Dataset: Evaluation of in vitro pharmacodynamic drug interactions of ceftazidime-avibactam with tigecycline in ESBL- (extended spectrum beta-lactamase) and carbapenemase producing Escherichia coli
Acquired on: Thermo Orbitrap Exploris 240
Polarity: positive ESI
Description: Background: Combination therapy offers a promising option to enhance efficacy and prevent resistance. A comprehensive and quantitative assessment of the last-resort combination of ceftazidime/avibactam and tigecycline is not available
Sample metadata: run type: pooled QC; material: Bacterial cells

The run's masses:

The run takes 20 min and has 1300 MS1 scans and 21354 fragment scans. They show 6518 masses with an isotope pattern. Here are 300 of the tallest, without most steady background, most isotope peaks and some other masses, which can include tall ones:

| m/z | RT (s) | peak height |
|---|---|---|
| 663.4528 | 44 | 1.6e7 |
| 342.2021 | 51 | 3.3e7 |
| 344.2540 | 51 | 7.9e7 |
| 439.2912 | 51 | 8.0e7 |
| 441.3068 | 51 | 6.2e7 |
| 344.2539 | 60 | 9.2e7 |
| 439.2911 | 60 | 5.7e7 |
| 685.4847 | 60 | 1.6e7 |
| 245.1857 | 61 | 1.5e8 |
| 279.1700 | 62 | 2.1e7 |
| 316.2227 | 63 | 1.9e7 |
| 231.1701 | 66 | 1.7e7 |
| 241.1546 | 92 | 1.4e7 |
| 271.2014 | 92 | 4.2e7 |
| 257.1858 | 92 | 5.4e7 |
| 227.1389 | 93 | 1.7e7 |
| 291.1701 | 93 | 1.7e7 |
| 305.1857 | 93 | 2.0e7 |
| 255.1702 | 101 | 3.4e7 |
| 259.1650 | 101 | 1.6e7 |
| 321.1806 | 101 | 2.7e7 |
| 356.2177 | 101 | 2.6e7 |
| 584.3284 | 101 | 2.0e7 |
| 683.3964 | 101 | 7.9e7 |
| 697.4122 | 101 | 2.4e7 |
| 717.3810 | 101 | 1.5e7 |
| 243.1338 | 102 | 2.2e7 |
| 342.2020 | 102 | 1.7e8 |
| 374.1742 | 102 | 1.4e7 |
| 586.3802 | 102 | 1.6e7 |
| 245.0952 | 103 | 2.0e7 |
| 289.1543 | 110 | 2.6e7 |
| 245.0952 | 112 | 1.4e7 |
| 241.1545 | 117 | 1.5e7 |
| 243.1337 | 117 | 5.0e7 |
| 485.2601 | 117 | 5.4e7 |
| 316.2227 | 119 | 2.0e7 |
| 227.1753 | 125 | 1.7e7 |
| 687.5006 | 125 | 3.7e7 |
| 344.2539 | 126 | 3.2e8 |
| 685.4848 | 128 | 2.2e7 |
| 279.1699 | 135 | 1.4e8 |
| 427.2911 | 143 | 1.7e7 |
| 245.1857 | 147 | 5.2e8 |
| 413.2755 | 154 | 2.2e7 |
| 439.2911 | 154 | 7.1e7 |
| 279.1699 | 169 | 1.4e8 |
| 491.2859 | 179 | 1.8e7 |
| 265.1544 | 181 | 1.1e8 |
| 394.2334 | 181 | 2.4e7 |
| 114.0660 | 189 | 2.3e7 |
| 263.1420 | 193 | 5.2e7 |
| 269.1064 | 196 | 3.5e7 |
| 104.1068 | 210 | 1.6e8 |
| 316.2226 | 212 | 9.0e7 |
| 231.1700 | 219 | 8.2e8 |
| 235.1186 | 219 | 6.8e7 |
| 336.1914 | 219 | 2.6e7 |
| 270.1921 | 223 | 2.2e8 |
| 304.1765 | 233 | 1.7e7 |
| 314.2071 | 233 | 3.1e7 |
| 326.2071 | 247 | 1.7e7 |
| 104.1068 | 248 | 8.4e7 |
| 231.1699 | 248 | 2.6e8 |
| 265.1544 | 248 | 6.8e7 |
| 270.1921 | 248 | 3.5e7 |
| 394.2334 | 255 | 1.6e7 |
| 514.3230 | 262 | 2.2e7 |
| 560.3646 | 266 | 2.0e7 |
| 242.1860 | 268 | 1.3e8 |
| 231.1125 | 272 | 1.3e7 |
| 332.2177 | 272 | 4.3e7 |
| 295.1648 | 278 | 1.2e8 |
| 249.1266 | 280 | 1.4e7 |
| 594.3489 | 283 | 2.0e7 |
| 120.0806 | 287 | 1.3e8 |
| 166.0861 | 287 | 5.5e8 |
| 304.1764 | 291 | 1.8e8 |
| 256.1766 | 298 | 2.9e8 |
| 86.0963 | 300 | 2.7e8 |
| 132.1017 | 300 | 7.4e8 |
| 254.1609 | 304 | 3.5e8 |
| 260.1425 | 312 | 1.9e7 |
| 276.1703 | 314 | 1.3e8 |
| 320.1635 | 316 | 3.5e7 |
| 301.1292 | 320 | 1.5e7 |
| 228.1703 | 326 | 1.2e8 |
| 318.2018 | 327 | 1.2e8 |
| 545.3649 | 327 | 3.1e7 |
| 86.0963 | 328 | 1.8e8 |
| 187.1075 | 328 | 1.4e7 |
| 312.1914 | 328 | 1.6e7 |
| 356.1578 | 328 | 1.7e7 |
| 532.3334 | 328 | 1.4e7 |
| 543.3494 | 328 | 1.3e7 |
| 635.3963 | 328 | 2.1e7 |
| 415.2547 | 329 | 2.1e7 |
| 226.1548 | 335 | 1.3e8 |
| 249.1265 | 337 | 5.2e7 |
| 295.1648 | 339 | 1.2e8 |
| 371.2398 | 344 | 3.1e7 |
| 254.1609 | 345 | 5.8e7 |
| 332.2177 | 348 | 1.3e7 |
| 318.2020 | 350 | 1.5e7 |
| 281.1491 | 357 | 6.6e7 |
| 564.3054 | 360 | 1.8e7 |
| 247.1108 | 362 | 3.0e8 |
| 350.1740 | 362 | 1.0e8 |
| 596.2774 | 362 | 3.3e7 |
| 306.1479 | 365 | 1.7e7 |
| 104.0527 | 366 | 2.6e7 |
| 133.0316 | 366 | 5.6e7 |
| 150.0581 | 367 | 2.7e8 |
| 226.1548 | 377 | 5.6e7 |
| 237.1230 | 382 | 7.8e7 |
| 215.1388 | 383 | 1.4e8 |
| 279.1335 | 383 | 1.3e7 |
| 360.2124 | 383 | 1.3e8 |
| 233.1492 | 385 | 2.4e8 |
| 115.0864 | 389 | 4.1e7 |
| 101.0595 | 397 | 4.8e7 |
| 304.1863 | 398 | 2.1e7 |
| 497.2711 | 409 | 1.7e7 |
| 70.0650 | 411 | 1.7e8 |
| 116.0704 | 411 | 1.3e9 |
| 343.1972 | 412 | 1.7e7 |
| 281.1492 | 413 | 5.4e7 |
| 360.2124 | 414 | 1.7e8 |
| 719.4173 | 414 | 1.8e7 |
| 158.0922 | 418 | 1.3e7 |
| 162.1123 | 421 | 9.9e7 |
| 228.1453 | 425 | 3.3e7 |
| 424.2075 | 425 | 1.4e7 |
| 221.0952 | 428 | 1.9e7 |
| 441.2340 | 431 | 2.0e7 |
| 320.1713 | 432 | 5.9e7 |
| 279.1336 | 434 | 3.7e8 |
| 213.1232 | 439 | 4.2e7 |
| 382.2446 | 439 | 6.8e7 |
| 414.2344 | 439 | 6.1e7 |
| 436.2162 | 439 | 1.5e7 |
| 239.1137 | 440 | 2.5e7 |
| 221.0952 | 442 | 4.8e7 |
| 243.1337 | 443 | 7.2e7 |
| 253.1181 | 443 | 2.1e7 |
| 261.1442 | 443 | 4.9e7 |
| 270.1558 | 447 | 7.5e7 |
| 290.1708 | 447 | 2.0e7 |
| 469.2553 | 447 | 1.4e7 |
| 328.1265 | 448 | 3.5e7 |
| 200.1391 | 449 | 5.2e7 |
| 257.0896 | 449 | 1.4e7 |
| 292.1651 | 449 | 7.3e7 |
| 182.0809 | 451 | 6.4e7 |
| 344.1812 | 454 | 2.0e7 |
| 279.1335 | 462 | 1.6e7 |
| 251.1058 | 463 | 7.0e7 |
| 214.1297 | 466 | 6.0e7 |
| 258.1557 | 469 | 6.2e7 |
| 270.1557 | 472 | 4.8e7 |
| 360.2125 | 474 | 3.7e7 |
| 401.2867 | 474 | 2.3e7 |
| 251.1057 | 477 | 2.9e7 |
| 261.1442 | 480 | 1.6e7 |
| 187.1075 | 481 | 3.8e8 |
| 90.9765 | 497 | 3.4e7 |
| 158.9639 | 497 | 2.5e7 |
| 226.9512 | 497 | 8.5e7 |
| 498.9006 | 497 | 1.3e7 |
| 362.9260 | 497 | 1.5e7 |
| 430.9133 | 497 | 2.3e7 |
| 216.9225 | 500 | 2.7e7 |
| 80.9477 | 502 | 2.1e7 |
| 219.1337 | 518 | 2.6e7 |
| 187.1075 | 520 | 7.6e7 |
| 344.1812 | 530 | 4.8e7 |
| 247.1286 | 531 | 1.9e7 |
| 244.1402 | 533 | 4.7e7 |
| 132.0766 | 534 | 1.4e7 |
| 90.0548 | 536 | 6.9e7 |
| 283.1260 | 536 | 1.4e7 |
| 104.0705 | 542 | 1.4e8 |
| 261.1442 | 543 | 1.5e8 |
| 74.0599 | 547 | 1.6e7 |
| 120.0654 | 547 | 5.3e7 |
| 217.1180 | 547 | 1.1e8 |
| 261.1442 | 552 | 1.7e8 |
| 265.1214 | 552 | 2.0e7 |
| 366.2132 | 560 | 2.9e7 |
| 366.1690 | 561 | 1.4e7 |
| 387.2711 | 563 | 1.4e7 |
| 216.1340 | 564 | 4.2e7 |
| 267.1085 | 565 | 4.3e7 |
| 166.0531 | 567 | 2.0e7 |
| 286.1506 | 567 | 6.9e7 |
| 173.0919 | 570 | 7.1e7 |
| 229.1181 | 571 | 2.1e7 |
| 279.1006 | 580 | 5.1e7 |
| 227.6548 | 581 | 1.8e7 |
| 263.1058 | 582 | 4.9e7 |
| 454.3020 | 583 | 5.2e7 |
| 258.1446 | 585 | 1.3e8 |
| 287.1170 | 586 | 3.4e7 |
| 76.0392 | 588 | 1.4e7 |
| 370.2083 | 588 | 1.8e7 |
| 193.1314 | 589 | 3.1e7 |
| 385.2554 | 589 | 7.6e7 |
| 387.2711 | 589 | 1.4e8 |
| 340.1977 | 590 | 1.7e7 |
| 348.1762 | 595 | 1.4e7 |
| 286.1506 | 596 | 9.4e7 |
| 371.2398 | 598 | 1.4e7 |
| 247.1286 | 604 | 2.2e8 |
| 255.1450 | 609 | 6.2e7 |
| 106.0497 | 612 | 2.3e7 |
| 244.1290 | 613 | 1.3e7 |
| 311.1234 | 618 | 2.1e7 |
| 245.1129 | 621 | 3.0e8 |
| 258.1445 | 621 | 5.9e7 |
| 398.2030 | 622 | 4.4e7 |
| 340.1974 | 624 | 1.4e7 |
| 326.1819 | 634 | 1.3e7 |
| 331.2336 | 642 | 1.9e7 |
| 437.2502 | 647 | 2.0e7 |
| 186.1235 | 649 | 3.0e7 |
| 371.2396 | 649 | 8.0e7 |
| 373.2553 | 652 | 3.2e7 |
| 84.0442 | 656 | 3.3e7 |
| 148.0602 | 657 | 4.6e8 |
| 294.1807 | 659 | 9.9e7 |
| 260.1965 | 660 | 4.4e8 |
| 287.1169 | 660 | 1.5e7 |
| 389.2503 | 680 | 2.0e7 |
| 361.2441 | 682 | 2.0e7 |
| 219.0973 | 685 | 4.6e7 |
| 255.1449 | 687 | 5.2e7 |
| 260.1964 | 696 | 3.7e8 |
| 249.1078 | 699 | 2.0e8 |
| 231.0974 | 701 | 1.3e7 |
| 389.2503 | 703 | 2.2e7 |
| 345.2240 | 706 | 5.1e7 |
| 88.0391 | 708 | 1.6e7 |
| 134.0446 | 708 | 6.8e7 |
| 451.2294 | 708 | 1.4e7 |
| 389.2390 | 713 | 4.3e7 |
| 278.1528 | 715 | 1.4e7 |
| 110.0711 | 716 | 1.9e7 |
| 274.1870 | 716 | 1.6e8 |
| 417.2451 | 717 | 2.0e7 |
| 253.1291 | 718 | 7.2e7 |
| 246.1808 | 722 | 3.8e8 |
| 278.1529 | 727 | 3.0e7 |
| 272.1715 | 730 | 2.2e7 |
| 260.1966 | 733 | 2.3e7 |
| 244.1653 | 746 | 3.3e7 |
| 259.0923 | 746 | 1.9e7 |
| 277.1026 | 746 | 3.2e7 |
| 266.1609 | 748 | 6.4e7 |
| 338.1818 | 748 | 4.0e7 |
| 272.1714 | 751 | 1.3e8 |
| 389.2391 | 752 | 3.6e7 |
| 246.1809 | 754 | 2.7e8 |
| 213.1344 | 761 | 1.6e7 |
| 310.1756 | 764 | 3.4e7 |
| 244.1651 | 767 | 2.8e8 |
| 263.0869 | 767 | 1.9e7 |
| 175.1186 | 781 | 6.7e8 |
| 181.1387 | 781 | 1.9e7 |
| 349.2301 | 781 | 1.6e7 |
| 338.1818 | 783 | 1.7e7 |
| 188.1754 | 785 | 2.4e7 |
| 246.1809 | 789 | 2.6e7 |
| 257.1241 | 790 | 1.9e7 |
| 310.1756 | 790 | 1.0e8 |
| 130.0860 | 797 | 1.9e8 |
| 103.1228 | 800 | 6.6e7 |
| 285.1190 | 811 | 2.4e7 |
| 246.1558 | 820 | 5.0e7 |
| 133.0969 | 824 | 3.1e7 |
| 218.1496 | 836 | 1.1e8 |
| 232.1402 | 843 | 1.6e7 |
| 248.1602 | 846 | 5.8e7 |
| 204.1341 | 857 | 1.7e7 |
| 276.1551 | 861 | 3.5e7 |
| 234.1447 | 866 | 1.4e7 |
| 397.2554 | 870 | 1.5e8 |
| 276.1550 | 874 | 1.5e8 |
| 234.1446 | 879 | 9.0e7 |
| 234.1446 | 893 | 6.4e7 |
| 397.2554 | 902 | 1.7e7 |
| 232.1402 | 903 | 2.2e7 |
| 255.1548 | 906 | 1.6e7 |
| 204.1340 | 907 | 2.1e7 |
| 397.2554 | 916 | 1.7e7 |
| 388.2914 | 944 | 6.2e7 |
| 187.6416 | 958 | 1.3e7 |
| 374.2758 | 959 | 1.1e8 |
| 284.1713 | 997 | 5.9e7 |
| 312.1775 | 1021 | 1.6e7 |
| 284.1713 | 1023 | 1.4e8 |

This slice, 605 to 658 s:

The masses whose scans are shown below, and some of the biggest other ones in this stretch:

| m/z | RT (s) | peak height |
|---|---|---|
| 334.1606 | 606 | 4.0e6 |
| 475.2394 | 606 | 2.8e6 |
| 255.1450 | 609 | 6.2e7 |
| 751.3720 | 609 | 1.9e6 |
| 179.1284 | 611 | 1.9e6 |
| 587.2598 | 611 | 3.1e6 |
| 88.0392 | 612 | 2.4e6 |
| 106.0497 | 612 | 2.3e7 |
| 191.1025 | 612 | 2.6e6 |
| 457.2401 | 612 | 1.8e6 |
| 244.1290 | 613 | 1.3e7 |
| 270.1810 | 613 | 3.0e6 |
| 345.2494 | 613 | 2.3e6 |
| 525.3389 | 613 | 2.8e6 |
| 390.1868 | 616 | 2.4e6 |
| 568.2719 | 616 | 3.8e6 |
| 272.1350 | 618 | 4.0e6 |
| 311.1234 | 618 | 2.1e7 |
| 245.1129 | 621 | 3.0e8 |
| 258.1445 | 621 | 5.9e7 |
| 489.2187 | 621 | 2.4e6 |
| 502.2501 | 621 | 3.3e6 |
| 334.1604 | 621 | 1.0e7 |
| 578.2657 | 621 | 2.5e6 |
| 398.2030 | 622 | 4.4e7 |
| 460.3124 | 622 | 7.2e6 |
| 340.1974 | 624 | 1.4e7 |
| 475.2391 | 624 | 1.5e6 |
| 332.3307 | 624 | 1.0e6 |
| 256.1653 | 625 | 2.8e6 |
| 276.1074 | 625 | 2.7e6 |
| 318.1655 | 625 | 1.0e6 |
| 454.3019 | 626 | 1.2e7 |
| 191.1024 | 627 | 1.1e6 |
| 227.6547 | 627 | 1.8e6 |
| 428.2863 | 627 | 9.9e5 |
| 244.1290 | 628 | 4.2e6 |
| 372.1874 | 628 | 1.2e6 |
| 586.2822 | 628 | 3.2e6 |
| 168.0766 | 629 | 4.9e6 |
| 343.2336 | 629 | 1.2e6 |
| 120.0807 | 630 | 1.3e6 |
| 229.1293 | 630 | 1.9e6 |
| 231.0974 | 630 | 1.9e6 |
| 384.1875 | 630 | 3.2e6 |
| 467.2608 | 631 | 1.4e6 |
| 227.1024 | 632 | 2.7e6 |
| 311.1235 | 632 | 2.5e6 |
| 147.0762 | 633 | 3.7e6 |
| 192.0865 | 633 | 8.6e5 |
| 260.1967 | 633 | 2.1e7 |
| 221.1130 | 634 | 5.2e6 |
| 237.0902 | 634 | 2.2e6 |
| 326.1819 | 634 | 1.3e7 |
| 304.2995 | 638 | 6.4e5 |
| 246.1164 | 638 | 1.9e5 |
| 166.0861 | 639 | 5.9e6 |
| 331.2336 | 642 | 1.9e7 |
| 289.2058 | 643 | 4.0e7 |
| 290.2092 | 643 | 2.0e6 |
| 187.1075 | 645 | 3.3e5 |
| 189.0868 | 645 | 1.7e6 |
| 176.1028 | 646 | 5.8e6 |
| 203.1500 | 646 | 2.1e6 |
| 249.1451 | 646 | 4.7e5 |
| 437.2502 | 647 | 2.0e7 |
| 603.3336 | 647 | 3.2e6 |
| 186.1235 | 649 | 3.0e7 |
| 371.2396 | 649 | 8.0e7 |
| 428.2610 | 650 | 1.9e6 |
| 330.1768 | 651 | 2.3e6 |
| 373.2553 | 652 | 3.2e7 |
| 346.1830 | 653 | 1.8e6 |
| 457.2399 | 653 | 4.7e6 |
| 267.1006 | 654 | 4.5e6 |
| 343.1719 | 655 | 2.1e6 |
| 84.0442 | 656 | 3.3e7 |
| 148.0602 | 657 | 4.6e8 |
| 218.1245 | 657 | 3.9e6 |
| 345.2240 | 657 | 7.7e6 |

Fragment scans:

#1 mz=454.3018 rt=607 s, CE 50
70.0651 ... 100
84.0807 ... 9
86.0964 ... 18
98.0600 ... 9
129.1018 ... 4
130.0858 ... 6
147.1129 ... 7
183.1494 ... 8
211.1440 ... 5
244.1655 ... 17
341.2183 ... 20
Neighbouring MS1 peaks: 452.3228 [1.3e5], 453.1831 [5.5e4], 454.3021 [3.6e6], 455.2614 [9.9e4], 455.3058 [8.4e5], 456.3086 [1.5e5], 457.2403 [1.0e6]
Fragment formulas: 341.2183 C16H29N4O4+, 244.1655 C11H22N3O3+, 86.0964 C5H12N+, 70.0651 C4H8N+. Likely formula C22H39N5O5 ([M+H]+, ion C22H40N5O5+). Class: Polypeptides.
Chance of each structure for C22H39N5O5 [M+H]+: CCC(C)C(N)C(=O)N1CCCC1C(=O)N1CCCC1C(=O)NC(CCCCN)C(=O)O (in silico), p=0.20; other, p=0.80

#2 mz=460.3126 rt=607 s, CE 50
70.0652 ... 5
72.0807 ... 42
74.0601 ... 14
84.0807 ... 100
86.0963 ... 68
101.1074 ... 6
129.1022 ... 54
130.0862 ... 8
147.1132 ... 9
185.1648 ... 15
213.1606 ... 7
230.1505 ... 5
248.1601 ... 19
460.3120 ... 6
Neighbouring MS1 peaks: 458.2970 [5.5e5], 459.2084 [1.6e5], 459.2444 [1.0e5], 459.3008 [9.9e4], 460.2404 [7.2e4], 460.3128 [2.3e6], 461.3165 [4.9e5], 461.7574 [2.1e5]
Fragment formulas: 248.1601 C10H22N3O4+, 185.1648 C10H21N2O+, 129.1022 C6H13N2O+, 86.0963 C5H12N+, 84.0807 C5H10N+, 72.0807 C4H10N+. The ion is C21H42N5O6+. Class: Polypeptides.

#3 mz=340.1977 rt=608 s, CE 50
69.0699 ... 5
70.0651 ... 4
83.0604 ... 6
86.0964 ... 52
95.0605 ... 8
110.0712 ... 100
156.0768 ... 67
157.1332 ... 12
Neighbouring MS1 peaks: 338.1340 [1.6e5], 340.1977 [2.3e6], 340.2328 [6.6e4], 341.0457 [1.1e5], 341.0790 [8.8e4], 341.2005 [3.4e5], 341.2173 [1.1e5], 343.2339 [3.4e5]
Assigned product ions: 156.0768 C6H10N3O2+, 110.0712 C5H8N3+, 86.0964 C5H12N+. Likely formula C15H25N5O4 ([M+H]+, ion C15H26N5O4+). Class: Polypeptides.
Chance of each structure for C15H25N5O4 [M+H]+: CCC(C)C(NC(=O)C(C)N)C(=O)NC(Cc1cnc[nH]1)C(=O)O, p=0.46; CC(C)CC(NC(=O)C(C)N)C(=O)NC(Cc1cnc[nH]1)C(=O)O, p=0.05; other, p=0.49

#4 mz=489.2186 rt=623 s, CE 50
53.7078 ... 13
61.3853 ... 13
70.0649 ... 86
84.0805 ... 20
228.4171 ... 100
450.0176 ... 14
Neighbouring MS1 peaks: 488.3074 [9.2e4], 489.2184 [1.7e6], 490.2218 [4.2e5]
The ion is C20H33N4O10+. This ion alone may not settle the call. Much of the strong signal is not assigned to this ion.

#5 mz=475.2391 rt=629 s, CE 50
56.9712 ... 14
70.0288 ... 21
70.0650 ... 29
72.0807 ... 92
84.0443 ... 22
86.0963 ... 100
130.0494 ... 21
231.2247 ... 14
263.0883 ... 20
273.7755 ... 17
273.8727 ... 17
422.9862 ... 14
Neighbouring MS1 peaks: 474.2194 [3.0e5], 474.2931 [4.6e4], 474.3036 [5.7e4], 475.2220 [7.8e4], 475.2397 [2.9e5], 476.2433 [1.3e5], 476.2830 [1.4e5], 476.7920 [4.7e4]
Assigned ions: 86.0963 C5H12N+, 84.0443 C4H6NO+, 72.0807 C4H10N+, 70.0650 C4H8N+. Likely formula C20H34N4O9 ([M+H]+, ion C20H35N4O9+). Class: Polypeptides.

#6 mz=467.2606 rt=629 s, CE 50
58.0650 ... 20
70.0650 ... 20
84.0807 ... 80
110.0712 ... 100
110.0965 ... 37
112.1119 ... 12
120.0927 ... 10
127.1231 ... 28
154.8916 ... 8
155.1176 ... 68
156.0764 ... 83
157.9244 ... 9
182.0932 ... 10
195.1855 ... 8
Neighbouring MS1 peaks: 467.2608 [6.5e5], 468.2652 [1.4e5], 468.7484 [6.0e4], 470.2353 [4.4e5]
Assigned ions: 156.0764 C6H10N3O2+, 155.1176 C8H15N2O+, 110.0712 C5H8N3+, 84.0807 C5H10N+. Best formula C21H34N6O6 as [M+H]+; not identified further.

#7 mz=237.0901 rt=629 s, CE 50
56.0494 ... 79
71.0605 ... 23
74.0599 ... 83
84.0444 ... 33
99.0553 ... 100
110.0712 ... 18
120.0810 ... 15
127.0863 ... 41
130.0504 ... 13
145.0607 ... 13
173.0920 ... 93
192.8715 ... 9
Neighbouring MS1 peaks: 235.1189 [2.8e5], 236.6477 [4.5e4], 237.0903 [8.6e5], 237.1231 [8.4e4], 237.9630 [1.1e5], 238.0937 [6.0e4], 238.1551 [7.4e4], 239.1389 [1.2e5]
Peaks explained: 173.0920 C7H13N2O3+, 99.0553 C4H7N2O+. Likely formula C8H16N2O4S ([M+H]+, ion C8H17N2O4S+). Class: Carboxylic acids and derivatives.
Chance of each structure for C8H16N2O4S [M+H]+: 2-(2-aminopropanoylamino)-4-methylsulfinylbutanoic acid, CC(N)C(=O)NC(CCS(C)=O)C(=O)O, p=0.17; CC(NC(=O)C(N)CCS(C)=O)C(=O)O (in silico), p=0.05; other, p=0.78

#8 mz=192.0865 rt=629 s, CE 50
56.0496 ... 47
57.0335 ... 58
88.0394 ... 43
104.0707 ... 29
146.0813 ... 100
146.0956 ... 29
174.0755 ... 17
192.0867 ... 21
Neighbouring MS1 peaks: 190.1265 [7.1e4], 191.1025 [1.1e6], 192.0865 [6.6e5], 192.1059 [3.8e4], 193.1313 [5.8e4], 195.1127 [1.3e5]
Assigned product ions: 174.0755 C7H12NO4+, 146.0813 C6H12NO3+, 104.0707 C4H10NO2+, 88.0394 C3H6NO2+, 57.0335 C3H5O+, 56.0496 C3H6N+. Likely formula C7H13NO5 ([M+H]+, ion C7H14NO5+). Class: Carboxylic acids and derivatives.
Chance of each structure for C7H13NO5 [M+H]+: CC1(C(=O)O)NC(CO)(CO)CO1, p=0.34; other, p=0.66

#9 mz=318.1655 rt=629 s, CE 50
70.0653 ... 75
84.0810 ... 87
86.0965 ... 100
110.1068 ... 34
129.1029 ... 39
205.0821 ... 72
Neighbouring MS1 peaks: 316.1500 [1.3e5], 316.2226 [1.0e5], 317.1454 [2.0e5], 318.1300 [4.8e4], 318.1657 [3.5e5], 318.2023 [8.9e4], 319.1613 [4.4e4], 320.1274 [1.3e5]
Likely formula C13H23N3O6 ([M+H]+, ion C13H24N3O6+).

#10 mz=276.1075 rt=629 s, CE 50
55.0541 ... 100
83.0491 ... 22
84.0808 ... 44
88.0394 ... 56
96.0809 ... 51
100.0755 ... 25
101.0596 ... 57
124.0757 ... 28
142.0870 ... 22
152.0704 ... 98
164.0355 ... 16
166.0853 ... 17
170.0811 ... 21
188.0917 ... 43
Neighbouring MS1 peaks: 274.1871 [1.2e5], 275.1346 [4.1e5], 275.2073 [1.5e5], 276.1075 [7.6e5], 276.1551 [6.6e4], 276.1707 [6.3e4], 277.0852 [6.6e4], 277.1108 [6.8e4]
Peaks explained: 152.0704 C8H10NO2+, 55.0541 C4H7+. Likely formula C11H17NO7 ([M+H]+, ion C11H18NO7+). Class: Carboxylic acids and derivatives.

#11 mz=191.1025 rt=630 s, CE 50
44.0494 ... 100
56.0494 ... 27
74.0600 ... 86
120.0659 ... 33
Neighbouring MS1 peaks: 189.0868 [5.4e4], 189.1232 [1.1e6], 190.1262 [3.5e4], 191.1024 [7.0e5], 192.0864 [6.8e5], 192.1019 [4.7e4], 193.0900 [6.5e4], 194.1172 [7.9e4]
Fragment formulas: 120.0659 C4H10NO3+, 74.0600 C3H8NO+, 56.0494 C3H6N+, 44.0494 C2H6N+. Likely formula C7H14N2O4 ([M+H]+, ion C7H15N2O4+). Class: Carboxylic acids and derivatives.
Chance of each structure for C7H14N2O4 [M+H]+: alanyl-threonine, CC(N)C(=O)NC(C(=O)O)C(C)O, p=0.36; other, p=0.64

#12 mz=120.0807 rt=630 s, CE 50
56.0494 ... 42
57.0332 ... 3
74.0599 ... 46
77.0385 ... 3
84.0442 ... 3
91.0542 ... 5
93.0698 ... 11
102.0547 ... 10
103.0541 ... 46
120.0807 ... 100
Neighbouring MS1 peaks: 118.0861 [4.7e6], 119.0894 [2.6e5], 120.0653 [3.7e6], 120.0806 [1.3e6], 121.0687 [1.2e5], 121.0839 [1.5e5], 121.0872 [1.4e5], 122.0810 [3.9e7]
Assigned ions: 103.0541 C8H7+, 93.0698 C7H9+, 91.0542 C7H7+, 77.0385 C6H5+, 56.0494 C3H6N+. The ion is C8H10N+. May be an in-source fragment.

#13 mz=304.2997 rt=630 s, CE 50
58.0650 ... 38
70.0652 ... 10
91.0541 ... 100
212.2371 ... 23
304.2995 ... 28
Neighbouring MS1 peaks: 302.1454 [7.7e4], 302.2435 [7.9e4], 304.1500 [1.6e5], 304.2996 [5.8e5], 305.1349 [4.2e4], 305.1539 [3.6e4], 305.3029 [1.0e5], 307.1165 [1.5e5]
Fragments: 212.2371 C14H30N+, 91.0541 C7H7+, 70.0652 C4H8N+, 58.0650 C3H8N+. The ion is C21H38N+. Class: Benzene and substituted derivatives.

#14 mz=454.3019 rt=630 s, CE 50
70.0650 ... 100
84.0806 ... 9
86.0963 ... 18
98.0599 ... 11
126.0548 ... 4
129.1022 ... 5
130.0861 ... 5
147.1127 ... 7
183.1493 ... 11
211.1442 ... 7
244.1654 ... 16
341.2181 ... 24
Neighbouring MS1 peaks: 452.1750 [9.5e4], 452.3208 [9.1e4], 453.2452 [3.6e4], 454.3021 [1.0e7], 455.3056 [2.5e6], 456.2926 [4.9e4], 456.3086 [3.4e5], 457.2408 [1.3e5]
Fragments: 341.2181 C16H29N4O4+, 70.0650 C4H8N+. Likely formula C22H39N5O5 ([M+H]+, ion C22H40N5O5+). Class: Polypeptides.
Chance of each structure for C22H39N5O5 [M+H]+: CCC(C)C(N)C(=O)N1CCCC1C(=O)N1CCCC1C(=O)NC(CCCCN)C(=O)O (in silico), p=0.20; other, p=0.80

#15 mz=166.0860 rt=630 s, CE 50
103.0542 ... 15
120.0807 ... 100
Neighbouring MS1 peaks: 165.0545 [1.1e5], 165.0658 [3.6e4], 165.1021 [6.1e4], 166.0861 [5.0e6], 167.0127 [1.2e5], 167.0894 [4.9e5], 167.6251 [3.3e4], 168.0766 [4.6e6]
The precursor loses CH2O2 (formic acid (or H2O + CO)) to 120.0807. Marker ions: 120.0807 phenylalanine immonium. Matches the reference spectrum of Phenylalanine. Formula C9H11NO2, ion [M+H]+, structure NC(Cc1ccccc1)C(=O)O. Class: Carboxylic acids and derivatives.

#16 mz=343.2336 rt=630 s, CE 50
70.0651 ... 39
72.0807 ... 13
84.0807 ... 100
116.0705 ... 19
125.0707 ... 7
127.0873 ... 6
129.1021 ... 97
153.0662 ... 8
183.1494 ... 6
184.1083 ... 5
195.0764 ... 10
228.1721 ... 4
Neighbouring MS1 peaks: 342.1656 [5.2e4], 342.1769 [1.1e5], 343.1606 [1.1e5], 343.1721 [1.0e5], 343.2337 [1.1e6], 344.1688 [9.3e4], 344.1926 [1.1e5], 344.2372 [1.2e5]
Fragments: 129.1021 C6H13N2O+, 84.0807 C5H10N+. Tentatively Lys-Val-Pro, CC(C)C(NC(=O)C(N)CCCCN)C(=O)N1CCCC1C(=O)O or a related isomer (C16H30N4O4, [M+H]+). Class: Carboxylic acids and derivatives.
Chance of each structure for C16H30N4O4 [M+H]+: Lys-Val-Pro, CC(C)C(NC(=O)C(N)CCCCN)C(=O)N1CCCC1C(=O)O, p=0.38; Val-Lys-Pro, CC(C)C(N)C(=O)NC(CCCCN)C(=O)N1CCCC1C(=O)O, p=0.03; other, p=0.59

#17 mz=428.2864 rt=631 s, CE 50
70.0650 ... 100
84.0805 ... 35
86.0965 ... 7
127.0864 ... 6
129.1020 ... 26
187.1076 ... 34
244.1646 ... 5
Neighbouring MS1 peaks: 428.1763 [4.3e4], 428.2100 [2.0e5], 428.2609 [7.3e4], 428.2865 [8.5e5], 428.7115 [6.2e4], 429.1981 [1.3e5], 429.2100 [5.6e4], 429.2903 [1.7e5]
Fragment formulas: 187.1076 C8H15N2O3+, 84.0805 C5H10N+, 70.0650 C4H8N+. Likely formula C20H37N5O5 ([M+H]+, ion C20H38N5O5+). Class: Polypeptides.

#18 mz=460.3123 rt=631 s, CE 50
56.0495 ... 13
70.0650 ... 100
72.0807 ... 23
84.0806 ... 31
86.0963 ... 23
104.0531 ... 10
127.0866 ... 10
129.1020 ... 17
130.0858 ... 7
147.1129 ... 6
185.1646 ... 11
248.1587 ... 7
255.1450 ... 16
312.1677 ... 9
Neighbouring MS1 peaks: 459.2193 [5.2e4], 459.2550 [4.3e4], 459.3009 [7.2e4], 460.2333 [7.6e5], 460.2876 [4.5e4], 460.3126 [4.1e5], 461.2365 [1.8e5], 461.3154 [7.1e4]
Fragments: 84.0806 C5H10N+, 70.0650 C4H8N+. Likely formula C21H41N5O6 ([M+H]+, ion C21H42N5O6+). Class: Polypeptides.

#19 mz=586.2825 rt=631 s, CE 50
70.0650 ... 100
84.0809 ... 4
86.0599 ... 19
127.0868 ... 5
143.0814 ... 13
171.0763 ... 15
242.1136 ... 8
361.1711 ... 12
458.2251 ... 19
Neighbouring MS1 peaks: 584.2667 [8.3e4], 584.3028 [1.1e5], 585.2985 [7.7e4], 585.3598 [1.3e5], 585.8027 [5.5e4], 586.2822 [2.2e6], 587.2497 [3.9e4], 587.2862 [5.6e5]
Fragments: 458.2251 C19H32N5O8+, 171.0763 C7H11N2O3+, 86.0599 C4H8NO+, 70.0650 C4H8N+. Likely formula C24H39N7O10 ([M+H]+, ion C24H40N7O10+). Class: Polypeptides.

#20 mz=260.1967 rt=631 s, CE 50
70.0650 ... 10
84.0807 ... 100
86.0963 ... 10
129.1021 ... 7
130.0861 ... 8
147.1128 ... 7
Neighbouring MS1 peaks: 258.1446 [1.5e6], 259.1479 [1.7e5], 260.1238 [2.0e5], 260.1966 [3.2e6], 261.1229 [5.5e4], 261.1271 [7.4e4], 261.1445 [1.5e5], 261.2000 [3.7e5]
Fragments: 130.0861 C6H12NO2+, 86.0963 C5H12N+, 84.0807 C5H10N+. Neutral formula C12H25N3O3 ([M+H]+); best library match H-Lys-Leu-OH, SMILES CC(C)CC(NC(=O)C(N)CCCCN)C(=O)O. Isomers are not excluded. Compound class: Organic acids and derivatives / Carboxylic acids and derivatives.

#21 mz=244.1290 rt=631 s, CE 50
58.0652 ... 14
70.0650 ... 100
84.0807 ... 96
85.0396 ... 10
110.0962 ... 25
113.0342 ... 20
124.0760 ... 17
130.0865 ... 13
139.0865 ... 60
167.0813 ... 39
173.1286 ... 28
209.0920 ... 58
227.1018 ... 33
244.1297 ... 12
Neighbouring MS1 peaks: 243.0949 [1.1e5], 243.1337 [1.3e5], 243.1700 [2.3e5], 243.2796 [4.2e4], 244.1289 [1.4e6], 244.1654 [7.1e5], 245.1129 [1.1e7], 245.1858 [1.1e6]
Fragment formulas: 227.1018 C10H15N2O4+, 209.0920 C10H13N2O3+, 167.0813 C8H11N2O2+, 139.0865 C7H11N2O+, 84.0807 C5H10N+, 70.0650 C4H8N+. Ion formula probably C10H18N3O4+.

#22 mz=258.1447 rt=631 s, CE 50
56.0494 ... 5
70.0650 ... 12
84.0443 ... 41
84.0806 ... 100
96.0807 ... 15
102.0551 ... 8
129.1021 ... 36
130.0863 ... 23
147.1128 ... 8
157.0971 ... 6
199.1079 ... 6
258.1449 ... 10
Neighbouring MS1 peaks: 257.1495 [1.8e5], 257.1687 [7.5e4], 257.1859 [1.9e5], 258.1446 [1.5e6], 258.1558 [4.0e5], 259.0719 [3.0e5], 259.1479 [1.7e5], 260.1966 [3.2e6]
Fragments: 84.0806 C5H10N+, 84.0443 C4H6NO+. The ion is C11H20N3O4+. Class: Carboxylic acids and derivatives.

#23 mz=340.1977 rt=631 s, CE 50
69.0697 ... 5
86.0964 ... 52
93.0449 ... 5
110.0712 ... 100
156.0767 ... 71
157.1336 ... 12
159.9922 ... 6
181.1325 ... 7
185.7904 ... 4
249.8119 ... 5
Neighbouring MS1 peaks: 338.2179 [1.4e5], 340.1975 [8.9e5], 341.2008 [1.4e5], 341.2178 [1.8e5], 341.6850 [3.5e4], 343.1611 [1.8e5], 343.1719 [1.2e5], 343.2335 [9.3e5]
Peaks explained: 156.0767 C6H10N3O2+, 110.0712 C5H8N3+. Likely formula C15H25N5O4 ([M+H]+, ion C15H26N5O4+). Class: Polypeptides.
Chance of each structure for C15H25N5O4 [M+H]+: CCC(C)C(NC(=O)C(C)N)C(=O)NC(Cc1cnc[nH]1)C(=O)O, p=0.46; CC(C)CC(NC(=O)C(C)N)C(=O)NC(Cc1cnc[nH]1)C(=O)O, p=0.05; other, p=0.49

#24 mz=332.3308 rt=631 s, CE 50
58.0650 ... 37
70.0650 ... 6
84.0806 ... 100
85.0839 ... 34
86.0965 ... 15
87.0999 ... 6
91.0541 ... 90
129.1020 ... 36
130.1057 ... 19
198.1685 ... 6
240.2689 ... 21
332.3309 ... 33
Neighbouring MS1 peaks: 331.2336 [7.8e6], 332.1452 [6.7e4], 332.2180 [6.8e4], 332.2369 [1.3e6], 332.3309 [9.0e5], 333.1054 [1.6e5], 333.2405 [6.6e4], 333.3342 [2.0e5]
Fragments: 91.0541 C7H7+, 84.0806 C5H10N+. [M]+ of C23H42N: Benzyl-dimethyl-tetradecylammonium, CCCCCCCCCCCCCC[N+](C)(C)Cc1ccccc1, or an isomer much like it. Class: Benzene and substituted derivatives.

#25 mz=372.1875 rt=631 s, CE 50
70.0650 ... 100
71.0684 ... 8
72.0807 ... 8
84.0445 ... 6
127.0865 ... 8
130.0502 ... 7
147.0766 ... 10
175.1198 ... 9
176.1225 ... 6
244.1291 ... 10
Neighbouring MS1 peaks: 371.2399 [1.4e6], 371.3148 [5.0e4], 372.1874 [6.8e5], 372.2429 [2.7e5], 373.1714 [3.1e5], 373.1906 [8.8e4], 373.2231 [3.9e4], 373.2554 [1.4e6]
Fragments: 244.1291 C10H18N3O4+, 147.0766 C5H11N2O3+, 70.0650 C4H8N+. Likely formula C15H25N5O6 ([M+H]+, ion C15H26N5O6+). Class: Polypeptides.
Chance of each structure for C15H25N5O6 [M+H]+: CC(N)C(=O)NCC(=O)N1CCCC1C(=O)NC(CCC(N)=O)C(=O)O (in silico), p=0.20; other, p=0.80

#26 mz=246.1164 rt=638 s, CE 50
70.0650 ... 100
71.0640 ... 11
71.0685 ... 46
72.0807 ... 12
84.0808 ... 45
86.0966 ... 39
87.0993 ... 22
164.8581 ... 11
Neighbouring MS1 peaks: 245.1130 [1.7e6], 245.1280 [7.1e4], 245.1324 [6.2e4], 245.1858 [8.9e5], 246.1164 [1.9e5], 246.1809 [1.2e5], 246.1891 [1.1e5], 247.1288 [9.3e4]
Likely formula C10H16N2O5 ([M+H]+, ion C10H17N2O5+). Class: Carboxylic acids and derivatives. The selected precursor is its M+1 isotope peak. The spectrum may be mixed.

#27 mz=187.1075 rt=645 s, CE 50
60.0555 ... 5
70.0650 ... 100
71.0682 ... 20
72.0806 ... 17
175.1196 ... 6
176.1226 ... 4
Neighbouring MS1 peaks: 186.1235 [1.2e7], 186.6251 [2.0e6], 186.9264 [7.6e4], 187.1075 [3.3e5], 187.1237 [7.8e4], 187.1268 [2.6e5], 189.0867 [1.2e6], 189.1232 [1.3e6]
Likely formula C8H14N2O3 ([M+H]+, ion C8H15N2O3+). A better scan would help confirm this. The spectrum may be mixed.

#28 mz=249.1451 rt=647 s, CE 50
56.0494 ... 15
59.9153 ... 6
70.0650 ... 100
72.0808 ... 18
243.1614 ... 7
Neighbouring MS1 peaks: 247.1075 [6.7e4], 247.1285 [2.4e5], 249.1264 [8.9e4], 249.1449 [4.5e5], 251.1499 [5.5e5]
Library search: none. Candidate ion formulas, none certain: C11H25N2S2+ 0.13. Fragments with one fitting formula: 72.0808 C4H10N+, 70.0650 C4H8N+, 56.0494 C3H6N+.

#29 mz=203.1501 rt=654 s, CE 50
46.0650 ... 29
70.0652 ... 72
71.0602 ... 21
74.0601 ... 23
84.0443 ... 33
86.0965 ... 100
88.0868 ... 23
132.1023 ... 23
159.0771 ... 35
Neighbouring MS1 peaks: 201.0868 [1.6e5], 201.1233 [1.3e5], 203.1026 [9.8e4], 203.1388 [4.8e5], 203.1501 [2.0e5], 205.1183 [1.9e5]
Likely formula C8H18N4O2 ([M+H]+, ion C8H19N4O2+). Class: Carboxylic acids and derivatives. The spectrum may be mixed.

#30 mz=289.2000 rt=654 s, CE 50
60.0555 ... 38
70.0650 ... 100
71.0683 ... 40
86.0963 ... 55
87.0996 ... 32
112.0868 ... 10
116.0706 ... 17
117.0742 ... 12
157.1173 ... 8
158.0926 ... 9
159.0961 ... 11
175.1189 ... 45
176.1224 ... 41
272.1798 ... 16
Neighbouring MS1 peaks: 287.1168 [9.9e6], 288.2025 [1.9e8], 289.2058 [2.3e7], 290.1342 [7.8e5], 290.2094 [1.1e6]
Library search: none. No formula scored well. Fragments with one fitting formula: 158.0926 C6H12N3O2+, 112.0868 C5H10N3+, 86.0963 C5H12N+, 70.0650 C4H8N+. The spectrum may be mixed.

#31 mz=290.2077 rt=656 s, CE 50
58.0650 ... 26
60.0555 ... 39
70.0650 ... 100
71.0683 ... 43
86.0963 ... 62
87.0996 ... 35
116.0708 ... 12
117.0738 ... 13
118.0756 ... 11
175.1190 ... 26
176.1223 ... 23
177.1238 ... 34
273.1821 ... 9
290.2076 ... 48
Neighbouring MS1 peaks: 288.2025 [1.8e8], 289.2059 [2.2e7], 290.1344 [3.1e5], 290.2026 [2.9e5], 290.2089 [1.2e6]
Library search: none. No formula scored well. Fragments with one fitting formula: 116.0708 C5H10NO2+, 86.0963 C5H12N+, 70.0650 C4H8N+, 58.0650 C3H8N+.

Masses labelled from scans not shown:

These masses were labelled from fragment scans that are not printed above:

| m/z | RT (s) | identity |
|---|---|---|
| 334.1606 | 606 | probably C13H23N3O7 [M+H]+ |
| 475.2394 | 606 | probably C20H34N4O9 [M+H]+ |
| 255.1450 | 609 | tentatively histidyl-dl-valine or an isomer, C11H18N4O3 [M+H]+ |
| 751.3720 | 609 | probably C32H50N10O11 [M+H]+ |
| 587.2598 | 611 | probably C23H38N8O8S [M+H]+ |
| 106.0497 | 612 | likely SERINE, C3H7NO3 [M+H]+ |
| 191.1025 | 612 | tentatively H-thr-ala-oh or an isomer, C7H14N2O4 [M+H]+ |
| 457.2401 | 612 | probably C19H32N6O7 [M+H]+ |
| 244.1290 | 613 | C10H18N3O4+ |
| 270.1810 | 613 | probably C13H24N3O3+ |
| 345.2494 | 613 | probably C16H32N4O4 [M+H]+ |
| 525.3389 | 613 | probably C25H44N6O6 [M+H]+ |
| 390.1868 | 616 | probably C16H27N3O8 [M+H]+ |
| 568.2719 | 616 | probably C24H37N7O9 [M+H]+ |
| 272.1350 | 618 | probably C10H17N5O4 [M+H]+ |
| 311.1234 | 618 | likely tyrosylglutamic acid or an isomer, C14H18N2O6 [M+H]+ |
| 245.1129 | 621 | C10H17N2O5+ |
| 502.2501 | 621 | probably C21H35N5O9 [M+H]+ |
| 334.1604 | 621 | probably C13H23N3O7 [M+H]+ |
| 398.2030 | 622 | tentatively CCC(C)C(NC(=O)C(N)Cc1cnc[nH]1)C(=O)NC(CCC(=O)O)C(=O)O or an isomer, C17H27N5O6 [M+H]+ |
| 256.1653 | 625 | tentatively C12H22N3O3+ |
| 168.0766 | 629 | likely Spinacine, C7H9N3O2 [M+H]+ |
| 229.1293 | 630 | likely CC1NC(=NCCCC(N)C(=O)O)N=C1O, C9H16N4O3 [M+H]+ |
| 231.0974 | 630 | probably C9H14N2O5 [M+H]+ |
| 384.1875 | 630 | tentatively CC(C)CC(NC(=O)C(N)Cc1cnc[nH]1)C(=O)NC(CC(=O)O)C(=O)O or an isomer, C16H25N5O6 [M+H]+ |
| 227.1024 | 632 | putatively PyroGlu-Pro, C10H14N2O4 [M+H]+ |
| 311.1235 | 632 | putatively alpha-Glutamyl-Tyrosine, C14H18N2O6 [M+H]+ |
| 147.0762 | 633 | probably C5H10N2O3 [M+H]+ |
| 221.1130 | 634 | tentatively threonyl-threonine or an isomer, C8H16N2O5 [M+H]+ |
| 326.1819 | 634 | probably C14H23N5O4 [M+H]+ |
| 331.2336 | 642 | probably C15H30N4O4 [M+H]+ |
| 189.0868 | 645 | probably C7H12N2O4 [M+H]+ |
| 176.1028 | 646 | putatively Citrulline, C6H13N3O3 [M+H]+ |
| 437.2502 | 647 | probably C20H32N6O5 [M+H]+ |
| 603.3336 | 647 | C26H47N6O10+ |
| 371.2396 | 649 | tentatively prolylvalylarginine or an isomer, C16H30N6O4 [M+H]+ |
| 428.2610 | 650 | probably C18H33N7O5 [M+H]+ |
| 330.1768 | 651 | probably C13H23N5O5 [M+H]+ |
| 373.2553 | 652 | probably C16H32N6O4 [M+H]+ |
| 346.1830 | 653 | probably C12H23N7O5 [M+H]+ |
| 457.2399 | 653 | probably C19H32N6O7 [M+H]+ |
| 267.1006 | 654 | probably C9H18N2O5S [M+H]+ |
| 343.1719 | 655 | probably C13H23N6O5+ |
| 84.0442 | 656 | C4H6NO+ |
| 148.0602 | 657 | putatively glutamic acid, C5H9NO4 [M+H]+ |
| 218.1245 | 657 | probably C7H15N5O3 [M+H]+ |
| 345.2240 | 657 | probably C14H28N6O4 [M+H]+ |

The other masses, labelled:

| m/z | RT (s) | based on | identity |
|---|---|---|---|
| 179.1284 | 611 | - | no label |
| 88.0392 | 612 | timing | probably [M+H-H2O]+ of the molecule that gives 106.0497 (likely SERINE) |
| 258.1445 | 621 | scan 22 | C11H20N3O4+ |
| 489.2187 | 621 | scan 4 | probably C20H33N4O10+ (the spectrum may be mixed) |
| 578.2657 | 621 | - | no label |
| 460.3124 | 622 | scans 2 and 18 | probably C21H41N5O6 [M+H]+ |
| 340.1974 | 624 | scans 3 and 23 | probably C15H25N5O4 [M+H]+ |
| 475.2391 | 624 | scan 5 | probably C20H34N4O9 [M+H]+ |
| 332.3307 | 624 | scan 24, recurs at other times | Benzyl-dimethyl-tetradecylammonium or an isomer, C23H42N [M]+, usually a lab contaminant (perhaps background, or a peak's tail) |
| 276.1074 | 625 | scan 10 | probably C11H17NO7 [M+H]+ |
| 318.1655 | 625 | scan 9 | probably C13H23N3O6 [M+H]+ |
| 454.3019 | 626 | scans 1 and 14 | probably C22H39N5O5 [M+H]+ |
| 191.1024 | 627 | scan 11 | probably C7H14N2O4 [M+H]+ |
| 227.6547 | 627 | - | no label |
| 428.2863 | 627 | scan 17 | probably C20H37N5O5 [M+H]+ |
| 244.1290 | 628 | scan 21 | tentatively C10H18N3O4+ |
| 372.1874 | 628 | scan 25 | probably C15H25N5O6 [M+H]+ |
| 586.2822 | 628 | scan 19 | probably C24H39N7O10 [M+H]+ |
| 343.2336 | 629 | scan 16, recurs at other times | tentatively Lys-Val-Pro or an isomer, C16H30N4O4 [M+H]+ (perhaps background, or a peak's tail) |
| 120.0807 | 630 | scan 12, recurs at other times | C8H10N+ (perhaps background, or a peak's tail) |
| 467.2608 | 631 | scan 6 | probably C21H34N6O6 [M+H]+ |
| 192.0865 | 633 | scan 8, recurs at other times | probably C7H13NO5 [M+H]+ (perhaps background, or a peak's tail) |
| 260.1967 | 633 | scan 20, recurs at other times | putatively H-Lys-Leu-OH or an isomer, C12H25N3O3 [M+H]+ (perhaps background, or a peak's tail) |
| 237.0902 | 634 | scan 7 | probably C8H16N2O4S [M+H]+ |
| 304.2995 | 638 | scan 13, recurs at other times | C21H38N+ (perhaps background, or a peak's tail) |
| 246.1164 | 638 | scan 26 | perhaps an isotope peak of C10H17N2O5+ |
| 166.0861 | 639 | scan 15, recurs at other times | putatively Phenylalanine, C9H11NO2 [M+H]+ (perhaps background, or a peak's tail) |
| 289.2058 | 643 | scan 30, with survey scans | probably an isotope peak of 288.2025 |
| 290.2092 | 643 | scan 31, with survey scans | probably an isotope peak of 288.2025 |
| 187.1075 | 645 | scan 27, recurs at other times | probably C8H14N2O3 [M+H]+ (the spectrum may be mixed) (perhaps background, or a peak's tail) |
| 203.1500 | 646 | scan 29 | probably C8H18N4O2 [M+H]+ (the spectrum may be mixed) |
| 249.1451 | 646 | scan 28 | no label |
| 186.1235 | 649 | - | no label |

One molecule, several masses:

- At 612 s, 2 masses probably come from one molecule, likely SERINE (C3H7NO3): 106.0497 [M+H]+ and 88.0392 [M+H-H2O]+.